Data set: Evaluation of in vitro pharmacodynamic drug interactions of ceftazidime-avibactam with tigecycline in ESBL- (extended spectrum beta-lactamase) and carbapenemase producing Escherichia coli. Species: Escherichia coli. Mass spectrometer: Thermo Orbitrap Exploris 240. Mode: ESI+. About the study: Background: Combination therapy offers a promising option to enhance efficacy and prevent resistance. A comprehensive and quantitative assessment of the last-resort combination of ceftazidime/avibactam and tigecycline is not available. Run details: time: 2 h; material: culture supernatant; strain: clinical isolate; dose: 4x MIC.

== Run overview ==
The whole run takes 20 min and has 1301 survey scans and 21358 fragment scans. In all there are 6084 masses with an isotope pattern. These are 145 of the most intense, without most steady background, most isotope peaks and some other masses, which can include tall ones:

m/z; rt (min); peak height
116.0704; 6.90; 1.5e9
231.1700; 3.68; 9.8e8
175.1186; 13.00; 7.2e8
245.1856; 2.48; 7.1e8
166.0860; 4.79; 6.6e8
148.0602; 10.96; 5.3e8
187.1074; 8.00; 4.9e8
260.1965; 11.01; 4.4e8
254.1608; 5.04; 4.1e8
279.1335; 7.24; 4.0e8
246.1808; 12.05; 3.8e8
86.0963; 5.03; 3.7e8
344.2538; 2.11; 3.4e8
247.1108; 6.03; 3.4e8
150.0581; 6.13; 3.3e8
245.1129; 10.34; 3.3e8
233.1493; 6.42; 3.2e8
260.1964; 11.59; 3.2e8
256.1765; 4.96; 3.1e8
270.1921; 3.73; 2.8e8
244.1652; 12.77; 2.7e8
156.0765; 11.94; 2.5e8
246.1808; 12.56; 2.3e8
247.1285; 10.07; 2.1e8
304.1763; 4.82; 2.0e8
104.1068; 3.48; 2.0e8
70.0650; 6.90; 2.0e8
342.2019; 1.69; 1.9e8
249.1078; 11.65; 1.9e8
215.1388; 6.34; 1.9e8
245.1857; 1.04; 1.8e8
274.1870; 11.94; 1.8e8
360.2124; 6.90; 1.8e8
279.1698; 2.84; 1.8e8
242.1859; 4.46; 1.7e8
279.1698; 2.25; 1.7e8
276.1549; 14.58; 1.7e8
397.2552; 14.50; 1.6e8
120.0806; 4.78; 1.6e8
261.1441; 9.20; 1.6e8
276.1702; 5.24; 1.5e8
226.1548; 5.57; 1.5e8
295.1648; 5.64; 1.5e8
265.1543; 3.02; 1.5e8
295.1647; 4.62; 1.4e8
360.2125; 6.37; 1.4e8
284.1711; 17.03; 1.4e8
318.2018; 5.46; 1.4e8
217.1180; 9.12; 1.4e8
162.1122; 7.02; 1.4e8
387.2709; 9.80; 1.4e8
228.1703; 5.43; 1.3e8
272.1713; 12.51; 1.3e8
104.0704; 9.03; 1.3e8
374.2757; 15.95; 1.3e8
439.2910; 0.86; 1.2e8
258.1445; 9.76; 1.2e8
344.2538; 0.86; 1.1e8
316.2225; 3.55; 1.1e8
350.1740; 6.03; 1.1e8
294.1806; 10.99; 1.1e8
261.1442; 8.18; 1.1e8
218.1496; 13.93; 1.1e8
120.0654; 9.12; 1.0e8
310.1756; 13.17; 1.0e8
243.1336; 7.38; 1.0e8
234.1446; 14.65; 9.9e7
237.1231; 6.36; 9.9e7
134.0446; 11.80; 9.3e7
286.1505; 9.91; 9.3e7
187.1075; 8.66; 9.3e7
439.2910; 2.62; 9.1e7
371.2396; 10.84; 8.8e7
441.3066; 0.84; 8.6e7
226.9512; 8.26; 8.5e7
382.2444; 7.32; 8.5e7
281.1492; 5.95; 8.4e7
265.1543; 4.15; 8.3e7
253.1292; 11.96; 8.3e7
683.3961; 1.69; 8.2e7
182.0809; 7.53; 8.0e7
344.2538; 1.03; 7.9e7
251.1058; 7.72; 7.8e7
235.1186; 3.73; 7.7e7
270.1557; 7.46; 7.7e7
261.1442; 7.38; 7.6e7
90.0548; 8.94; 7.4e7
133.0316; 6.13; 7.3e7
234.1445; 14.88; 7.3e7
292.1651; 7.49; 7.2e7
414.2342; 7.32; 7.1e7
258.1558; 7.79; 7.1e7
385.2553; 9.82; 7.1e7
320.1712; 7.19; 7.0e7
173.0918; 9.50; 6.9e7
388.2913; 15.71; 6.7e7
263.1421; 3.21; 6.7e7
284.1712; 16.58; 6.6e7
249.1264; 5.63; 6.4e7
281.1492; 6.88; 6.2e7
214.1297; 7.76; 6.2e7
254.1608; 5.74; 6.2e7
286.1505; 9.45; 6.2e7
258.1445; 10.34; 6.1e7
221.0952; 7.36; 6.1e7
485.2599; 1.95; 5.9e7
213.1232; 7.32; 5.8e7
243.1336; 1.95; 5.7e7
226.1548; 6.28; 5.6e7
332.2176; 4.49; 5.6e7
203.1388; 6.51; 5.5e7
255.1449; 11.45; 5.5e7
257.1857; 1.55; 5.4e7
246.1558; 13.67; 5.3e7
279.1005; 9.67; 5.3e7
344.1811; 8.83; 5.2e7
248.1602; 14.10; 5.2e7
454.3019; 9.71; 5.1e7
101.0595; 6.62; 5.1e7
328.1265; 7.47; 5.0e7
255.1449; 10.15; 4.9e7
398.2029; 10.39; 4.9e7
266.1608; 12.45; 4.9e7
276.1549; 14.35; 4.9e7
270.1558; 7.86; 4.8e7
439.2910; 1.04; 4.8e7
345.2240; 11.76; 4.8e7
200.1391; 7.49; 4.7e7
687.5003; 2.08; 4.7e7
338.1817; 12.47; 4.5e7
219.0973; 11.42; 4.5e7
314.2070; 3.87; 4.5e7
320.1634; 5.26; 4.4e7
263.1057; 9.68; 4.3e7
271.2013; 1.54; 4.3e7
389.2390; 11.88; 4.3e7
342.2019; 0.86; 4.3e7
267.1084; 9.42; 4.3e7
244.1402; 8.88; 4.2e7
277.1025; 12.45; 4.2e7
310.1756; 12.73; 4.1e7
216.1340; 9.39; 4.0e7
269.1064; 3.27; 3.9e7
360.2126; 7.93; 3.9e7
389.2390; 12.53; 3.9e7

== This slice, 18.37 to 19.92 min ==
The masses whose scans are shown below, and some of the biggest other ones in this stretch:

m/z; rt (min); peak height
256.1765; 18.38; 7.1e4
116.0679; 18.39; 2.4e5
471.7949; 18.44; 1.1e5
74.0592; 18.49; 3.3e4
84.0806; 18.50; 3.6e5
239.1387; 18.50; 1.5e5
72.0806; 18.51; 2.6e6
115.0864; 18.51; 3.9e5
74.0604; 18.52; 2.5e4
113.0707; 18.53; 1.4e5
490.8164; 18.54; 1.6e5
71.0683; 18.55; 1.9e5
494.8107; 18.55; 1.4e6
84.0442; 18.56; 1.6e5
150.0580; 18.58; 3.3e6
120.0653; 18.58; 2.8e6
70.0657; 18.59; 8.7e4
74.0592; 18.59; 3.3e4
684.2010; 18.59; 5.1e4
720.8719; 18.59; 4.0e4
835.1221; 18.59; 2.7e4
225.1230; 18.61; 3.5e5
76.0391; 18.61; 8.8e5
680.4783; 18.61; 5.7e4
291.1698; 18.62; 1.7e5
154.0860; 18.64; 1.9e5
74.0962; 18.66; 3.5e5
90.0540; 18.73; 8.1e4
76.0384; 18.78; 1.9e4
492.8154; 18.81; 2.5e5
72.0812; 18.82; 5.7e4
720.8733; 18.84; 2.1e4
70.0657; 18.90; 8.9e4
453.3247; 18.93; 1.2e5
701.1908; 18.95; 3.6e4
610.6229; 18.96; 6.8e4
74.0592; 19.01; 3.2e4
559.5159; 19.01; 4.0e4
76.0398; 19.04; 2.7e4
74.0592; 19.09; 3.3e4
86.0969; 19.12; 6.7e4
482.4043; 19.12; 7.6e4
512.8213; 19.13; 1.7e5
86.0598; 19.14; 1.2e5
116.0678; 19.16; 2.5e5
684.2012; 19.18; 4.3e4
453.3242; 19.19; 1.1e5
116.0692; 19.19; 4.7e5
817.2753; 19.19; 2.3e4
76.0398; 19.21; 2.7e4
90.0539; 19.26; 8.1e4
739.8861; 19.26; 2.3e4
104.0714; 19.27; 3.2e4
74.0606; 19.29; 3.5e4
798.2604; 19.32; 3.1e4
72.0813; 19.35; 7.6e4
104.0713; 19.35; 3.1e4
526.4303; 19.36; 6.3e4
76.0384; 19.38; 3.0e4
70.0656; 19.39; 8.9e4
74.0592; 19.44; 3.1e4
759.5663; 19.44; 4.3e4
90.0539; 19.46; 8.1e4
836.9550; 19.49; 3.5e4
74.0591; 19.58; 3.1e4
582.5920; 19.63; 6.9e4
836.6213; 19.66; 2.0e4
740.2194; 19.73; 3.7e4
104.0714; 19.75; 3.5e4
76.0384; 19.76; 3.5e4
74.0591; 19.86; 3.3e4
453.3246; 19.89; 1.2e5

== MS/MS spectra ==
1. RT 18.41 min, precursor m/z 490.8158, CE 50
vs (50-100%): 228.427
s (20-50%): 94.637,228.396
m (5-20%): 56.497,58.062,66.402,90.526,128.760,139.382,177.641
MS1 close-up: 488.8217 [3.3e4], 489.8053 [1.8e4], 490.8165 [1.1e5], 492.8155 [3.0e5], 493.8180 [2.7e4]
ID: Reads as inorganic or metal-containing ion. This scan alone may not settle the call.

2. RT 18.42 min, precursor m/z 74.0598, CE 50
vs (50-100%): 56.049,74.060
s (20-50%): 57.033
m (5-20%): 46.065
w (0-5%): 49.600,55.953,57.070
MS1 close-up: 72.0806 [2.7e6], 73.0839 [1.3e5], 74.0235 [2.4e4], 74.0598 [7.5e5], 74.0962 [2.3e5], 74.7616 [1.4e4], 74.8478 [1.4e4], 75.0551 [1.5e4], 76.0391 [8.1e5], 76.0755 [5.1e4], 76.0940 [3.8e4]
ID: Precursor loses NH3 to 57.033, H2O to 56.049, CO to 46.065. Likely formula C3H7NO ([M+H]+, ion C3H8NO+).
Structure candidates for C3H7NO [M+H]+, most likely first: Aminoacetone, CC(=O)CN: 0.39; Propanamide, CCC(N)=O: 0.09; 2-aminoprop-2-en-1-ol, C=C(N)CO: 0.03; not listed: 0.49

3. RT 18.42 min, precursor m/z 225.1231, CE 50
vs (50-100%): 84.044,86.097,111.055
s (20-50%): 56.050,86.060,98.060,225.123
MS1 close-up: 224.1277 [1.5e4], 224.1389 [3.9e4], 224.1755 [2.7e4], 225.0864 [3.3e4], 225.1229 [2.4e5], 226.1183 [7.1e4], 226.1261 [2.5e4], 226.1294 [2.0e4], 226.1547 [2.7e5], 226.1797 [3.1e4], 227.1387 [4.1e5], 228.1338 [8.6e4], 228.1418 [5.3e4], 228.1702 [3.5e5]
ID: Composition C11H17N2O3+; not identified further.

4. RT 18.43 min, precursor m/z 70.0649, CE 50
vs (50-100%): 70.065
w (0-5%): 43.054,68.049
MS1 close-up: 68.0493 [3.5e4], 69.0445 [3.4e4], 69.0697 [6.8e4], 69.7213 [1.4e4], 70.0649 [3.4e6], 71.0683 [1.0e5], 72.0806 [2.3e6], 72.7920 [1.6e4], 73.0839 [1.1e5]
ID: Precursor loses HCN to 43.054. Composition C4H8N+; not identified further.

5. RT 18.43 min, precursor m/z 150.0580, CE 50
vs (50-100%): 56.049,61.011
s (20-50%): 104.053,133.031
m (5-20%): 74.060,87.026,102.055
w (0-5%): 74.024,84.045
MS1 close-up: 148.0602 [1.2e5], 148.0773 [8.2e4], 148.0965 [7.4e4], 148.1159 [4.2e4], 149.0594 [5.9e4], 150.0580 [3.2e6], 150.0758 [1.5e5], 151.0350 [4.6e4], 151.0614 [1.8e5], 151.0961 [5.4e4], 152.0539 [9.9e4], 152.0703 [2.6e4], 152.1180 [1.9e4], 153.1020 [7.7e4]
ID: [M+H]+, C5H11NO2S, C(CSC)C(N)C(=O)O, Methionine [level 2]

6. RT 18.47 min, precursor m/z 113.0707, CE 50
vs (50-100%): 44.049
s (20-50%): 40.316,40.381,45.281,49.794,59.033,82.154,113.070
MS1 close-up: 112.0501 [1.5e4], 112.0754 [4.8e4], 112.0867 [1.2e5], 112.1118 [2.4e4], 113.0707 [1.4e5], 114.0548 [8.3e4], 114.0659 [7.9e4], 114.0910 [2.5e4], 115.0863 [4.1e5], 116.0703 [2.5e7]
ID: Composition C5H9N2O+; not identified further. This scan alone may not settle the call. Much of the strong signal is not assigned to this ion.

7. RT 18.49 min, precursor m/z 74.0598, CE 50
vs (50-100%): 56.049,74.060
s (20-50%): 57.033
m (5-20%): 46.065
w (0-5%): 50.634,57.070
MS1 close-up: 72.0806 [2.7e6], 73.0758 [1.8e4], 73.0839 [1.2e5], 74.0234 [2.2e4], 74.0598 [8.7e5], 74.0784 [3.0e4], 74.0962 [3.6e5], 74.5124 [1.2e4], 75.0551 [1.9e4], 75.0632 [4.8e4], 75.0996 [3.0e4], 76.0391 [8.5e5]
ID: Precursor loses NH3 to 57.033, H2O to 56.049, CO to 46.065. Likely formula C3H7NO ([M+H]+, ion C3H8NO+).
Structure candidates for C3H7NO [M+H]+, most likely first: Aminoacetone, CC(=O)CN: 0.39; Propanamide, CCC(N)=O: 0.09; 2-aminoprop-2-en-1-ol, C=C(N)CO: 0.03; not listed: 0.49

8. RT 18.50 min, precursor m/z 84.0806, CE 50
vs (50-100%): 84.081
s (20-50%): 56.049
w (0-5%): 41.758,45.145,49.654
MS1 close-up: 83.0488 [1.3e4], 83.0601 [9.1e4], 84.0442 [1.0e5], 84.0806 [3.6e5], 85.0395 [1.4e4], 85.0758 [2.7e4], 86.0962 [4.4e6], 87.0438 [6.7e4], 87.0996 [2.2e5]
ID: Precursor loses C2H4 to 56.049. Composition C5H10N+; not identified further. This scan alone may not settle the call.

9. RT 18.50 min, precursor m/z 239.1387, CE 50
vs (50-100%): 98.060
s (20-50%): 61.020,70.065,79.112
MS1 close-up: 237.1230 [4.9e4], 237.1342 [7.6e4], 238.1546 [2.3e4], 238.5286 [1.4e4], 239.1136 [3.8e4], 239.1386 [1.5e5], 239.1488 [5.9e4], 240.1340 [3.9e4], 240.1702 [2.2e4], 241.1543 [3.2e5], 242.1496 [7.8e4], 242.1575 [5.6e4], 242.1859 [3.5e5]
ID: Likely formula C12H18N2O3 ([M+H]+, ion C12H19N2O3+).

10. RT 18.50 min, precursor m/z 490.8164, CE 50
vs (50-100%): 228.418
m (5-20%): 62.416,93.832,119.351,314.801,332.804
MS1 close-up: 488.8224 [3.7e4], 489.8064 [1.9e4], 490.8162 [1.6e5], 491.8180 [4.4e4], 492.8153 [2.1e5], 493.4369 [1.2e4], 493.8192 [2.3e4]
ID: Reads as inorganic or metal-containing ion. This scan alone may not settle the call.

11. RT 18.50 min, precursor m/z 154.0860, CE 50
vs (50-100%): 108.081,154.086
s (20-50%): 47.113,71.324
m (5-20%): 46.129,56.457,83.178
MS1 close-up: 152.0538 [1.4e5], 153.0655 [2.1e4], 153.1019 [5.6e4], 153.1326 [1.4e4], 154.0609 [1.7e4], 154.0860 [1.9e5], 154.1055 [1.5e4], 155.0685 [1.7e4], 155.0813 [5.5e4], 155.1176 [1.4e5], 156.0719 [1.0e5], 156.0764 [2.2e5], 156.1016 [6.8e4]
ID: Precursor loses CH2O2 to 108.081. Composition C8H12NO2+; not identified further. This scan alone may not settle the call.

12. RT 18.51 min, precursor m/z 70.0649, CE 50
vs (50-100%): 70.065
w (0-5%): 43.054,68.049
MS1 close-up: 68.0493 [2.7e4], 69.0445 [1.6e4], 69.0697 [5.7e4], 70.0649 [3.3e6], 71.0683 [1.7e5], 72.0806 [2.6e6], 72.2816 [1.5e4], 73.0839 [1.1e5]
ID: Precursor loses HCN to 43.054. Composition C4H8N+; not identified further.

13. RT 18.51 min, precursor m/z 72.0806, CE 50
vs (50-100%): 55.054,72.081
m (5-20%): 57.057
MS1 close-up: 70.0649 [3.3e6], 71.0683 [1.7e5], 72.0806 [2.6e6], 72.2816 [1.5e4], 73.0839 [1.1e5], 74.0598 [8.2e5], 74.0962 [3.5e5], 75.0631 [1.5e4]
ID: Precursor loses NH3 to 55.054. Composition C4H10N+; not identified further. May be an in-source fragment.

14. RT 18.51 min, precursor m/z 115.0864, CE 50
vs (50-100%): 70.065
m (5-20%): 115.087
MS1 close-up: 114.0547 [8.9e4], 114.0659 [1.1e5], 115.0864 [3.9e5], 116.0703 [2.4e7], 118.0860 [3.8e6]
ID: Precursor loses CH3NO to 70.065. Likely formula C5H10N2O ([M+H]+, ion C5H11N2O+). This scan alone may not settle the call.
Structure candidates for C5H10N2O [M+H]+, most likely first: prolinamide, NC(=O)C1CCCN1: 0.29; 3-aminopiperidin-2-one, NC1CCCNC1=O: 0.03; not listed: 0.68

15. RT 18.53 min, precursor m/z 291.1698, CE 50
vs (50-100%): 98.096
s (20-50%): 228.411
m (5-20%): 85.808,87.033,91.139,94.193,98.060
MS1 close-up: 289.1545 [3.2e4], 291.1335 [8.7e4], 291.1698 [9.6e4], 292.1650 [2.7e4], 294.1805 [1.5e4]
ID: Likely formula C16H22N2O3 ([M+H]+, ion C16H23N2O3+).
Structure candidates for C16H22N2O3 [M+H]+, most likely first: ethyl piperidinoacetylaminobenzoate, CCOC(=O)c1ccc(NC(=O)CN2CCCCC2)cc1: 0.48; not listed: 0.52

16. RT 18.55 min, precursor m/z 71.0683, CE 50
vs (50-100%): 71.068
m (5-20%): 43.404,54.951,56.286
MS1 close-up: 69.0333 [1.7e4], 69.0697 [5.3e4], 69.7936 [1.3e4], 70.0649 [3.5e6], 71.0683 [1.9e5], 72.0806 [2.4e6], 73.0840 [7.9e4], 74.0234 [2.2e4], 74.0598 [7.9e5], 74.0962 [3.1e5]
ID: Composition C4H8N+; not identified further. The selected precursor is its M+1 isotope peak.

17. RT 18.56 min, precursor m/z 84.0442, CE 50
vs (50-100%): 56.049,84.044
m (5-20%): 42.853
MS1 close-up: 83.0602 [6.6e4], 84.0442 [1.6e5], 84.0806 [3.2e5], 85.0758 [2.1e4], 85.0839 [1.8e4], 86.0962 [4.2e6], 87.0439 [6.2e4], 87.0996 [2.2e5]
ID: Precursor loses CO to 56.049. Likely formula C4H5NO ([M+H]+, ion C4H6NO+). This scan alone may not settle the call. The spectrum may be mixed.

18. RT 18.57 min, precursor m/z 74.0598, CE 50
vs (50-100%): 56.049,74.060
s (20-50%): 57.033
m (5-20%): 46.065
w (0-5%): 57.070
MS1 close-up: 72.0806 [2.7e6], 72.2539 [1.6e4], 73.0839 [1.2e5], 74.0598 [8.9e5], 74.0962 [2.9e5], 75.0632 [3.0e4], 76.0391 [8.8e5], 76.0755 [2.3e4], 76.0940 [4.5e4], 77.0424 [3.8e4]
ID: Precursor loses NH3 to 57.033, H2O to 56.049. Likely formula C3H7NO ([M+H]+, ion C3H8NO+).
Structure candidates for C3H7NO [M+H]+, most likely first: Aminoacetone, CC(=O)CN: 0.39; Propanamide, CCC(N)=O: 0.09; 2-aminoprop-2-en-1-ol, C=C(N)CO: 0.03; not listed: 0.49

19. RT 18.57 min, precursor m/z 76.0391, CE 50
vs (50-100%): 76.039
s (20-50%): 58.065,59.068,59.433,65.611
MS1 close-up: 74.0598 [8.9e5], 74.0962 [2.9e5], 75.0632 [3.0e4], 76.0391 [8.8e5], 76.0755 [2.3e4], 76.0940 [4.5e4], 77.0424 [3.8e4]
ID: Tentative composition C2H6NO2+.

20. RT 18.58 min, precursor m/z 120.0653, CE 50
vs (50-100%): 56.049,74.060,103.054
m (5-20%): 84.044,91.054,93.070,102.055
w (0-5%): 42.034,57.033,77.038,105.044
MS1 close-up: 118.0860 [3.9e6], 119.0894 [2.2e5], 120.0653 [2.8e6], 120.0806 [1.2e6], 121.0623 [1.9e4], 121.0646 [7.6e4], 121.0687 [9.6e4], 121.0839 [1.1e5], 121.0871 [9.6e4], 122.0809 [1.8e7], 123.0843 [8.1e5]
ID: Precursor loses H2O to 102.055, CH2O2 to 74.060, CH2O2 + H2O to 56.049. Composition C4H10NO3+; not identified further. Likely class: Carboxylic acids and derivatives.

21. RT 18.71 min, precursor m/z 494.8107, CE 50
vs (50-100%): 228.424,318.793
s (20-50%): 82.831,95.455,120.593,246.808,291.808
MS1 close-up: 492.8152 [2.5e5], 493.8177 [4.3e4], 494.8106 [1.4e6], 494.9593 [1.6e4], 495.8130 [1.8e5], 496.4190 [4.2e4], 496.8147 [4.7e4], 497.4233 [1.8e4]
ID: Reads as inorganic or metal-containing ion.

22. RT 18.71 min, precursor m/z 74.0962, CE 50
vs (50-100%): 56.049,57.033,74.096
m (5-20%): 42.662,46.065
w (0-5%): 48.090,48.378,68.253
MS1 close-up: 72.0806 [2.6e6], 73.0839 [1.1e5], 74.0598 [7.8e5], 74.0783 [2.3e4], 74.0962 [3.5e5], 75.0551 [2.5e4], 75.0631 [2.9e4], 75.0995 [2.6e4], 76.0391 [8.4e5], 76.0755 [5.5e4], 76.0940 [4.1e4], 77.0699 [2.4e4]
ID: Tentative composition C4H12N+. The spectrum may be mixed.

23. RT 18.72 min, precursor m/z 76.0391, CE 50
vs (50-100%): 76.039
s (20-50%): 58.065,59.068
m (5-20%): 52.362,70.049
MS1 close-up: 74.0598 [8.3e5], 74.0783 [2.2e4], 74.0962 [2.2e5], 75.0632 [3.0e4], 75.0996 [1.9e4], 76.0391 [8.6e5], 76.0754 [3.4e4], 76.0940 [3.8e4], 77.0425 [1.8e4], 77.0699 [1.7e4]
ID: Tentative composition C2H6NO2+. This scan alone may not settle the call.

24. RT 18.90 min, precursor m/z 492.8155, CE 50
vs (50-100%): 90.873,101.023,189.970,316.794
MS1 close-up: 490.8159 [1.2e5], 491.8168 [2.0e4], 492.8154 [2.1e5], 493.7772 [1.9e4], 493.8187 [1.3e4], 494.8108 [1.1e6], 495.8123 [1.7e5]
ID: Reads as inorganic or metal-containing ion.

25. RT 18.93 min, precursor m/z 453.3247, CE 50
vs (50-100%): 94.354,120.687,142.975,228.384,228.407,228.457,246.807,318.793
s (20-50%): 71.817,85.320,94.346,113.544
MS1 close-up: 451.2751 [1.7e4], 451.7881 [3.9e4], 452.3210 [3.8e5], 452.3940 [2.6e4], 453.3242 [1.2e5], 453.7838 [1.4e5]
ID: Tentative composition C22H46NO8+. The selected precursor is its M+1 isotope peak. The spectrum may be mixed.

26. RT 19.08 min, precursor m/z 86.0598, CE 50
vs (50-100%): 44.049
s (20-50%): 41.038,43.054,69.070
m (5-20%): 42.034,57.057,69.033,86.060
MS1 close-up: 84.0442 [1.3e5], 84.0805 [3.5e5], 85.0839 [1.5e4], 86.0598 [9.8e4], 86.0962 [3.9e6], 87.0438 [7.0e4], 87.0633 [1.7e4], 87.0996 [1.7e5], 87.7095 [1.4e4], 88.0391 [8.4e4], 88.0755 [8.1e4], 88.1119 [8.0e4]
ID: [M+H]+ of 2-Pyrrolidinone (C4H7NO); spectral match. OC1=NCCC1. Compound class: Organoheterocyclic compounds > Pyrrolidines.

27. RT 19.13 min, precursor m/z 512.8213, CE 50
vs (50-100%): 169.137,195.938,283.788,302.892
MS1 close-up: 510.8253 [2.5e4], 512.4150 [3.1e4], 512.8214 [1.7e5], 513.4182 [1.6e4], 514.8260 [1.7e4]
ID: Reads as inorganic or metal-containing ion.

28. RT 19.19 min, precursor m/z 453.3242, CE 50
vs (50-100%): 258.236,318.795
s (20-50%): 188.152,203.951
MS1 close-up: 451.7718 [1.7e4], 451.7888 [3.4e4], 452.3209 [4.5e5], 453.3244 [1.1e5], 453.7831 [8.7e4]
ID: Tentative composition C22H46NO8+. The selected precursor is its M+1 isotope peak.

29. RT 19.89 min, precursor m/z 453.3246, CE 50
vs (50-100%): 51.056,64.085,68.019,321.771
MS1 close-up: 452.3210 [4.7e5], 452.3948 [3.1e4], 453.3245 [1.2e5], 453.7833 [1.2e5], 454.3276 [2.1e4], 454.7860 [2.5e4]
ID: Composition C22H46NO8+; not identified further. The selected precursor is its M+1 isotope peak. The spectrum may be mixed.

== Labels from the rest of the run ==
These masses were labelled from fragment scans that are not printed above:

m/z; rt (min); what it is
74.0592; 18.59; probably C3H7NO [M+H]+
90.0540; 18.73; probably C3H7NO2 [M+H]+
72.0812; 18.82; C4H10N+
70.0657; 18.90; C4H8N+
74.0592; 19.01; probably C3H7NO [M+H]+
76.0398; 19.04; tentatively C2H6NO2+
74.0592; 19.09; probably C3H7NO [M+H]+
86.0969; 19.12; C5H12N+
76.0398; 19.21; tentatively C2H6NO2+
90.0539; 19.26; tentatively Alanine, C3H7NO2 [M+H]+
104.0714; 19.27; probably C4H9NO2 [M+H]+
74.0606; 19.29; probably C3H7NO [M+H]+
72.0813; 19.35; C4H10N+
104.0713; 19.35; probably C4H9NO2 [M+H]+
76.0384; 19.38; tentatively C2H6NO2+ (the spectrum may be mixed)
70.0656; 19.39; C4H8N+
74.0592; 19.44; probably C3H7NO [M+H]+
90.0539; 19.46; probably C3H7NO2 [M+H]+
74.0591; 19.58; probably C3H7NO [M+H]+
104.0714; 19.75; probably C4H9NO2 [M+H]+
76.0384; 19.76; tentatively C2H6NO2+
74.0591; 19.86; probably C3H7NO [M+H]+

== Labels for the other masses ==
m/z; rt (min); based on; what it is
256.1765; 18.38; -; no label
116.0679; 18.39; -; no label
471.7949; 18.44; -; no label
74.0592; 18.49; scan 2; probably C3H7NO [M+H]+
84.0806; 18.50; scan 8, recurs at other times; probably C5H10N+ (perhaps background, or a peak's tail)
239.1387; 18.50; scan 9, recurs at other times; probably C12H18N2O3 [M+H]+ (perhaps background, or a peak's tail)
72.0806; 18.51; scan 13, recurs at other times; C4H10N+ (perhaps background, or a peak's tail)
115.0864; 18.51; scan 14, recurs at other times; probably C5H10N2O [M+H]+ (perhaps background, or a peak's tail)
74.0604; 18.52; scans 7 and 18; probably C3H7NO [M+H]+
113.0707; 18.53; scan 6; probably C5H9N2O+ (the spectrum may be mixed)
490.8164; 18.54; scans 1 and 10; probably an inorganic or metal-containing ion
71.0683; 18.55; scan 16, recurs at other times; perhaps an isotope peak of C4H8N+ (perhaps background, or a peak's tail)
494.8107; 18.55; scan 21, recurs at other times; probably an inorganic or metal-containing ion (perhaps background, or a peak's tail)
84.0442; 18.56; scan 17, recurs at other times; probably C4H5NO [M+H]+ (the spectrum may be mixed) (perhaps background, or a peak's tail)
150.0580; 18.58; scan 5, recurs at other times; putatively Methionine, C5H11NO2S [M+H]+ (perhaps background, or a peak's tail)
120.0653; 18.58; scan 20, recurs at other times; C4H10NO3+ (perhaps background, or a peak's tail)
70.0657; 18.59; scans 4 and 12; C4H8N+
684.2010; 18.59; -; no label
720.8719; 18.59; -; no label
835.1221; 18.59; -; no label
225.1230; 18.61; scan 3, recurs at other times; C11H17N2O3+ (perhaps background, or a peak's tail)
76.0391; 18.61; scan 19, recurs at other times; tentatively C2H6NO2+ (perhaps background, or a peak's tail)
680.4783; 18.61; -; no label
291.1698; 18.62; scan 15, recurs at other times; probably C16H22N2O3 [M+H]+ (perhaps background, or a peak's tail)
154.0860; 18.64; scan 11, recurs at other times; probably C8H12NO2+ (perhaps background, or a peak's tail)
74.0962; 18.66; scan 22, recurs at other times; tentatively C4H12N+ (the spectrum may be mixed) (perhaps background, or a peak's tail)
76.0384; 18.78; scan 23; tentatively C2H6NO2+
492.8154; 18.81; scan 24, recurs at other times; probably an inorganic or metal-containing ion (perhaps background, or a peak's tail)
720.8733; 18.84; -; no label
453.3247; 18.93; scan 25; perhaps an isotope peak of C22H46NO8+
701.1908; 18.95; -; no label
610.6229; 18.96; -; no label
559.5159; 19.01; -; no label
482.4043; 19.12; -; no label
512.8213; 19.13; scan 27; probably an inorganic or metal-containing ion
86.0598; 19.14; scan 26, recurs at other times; putatively 2-Pyrrolidinone, C4H7NO [M+H]+ (perhaps background, or a peak's tail)
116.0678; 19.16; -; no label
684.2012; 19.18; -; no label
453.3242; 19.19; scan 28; perhaps an isotope peak of C22H46NO8+
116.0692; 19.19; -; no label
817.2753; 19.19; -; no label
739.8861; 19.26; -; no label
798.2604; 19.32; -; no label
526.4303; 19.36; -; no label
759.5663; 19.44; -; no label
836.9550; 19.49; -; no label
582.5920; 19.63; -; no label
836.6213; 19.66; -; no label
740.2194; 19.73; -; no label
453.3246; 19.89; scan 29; perhaps an isotope peak of C22H46NO8+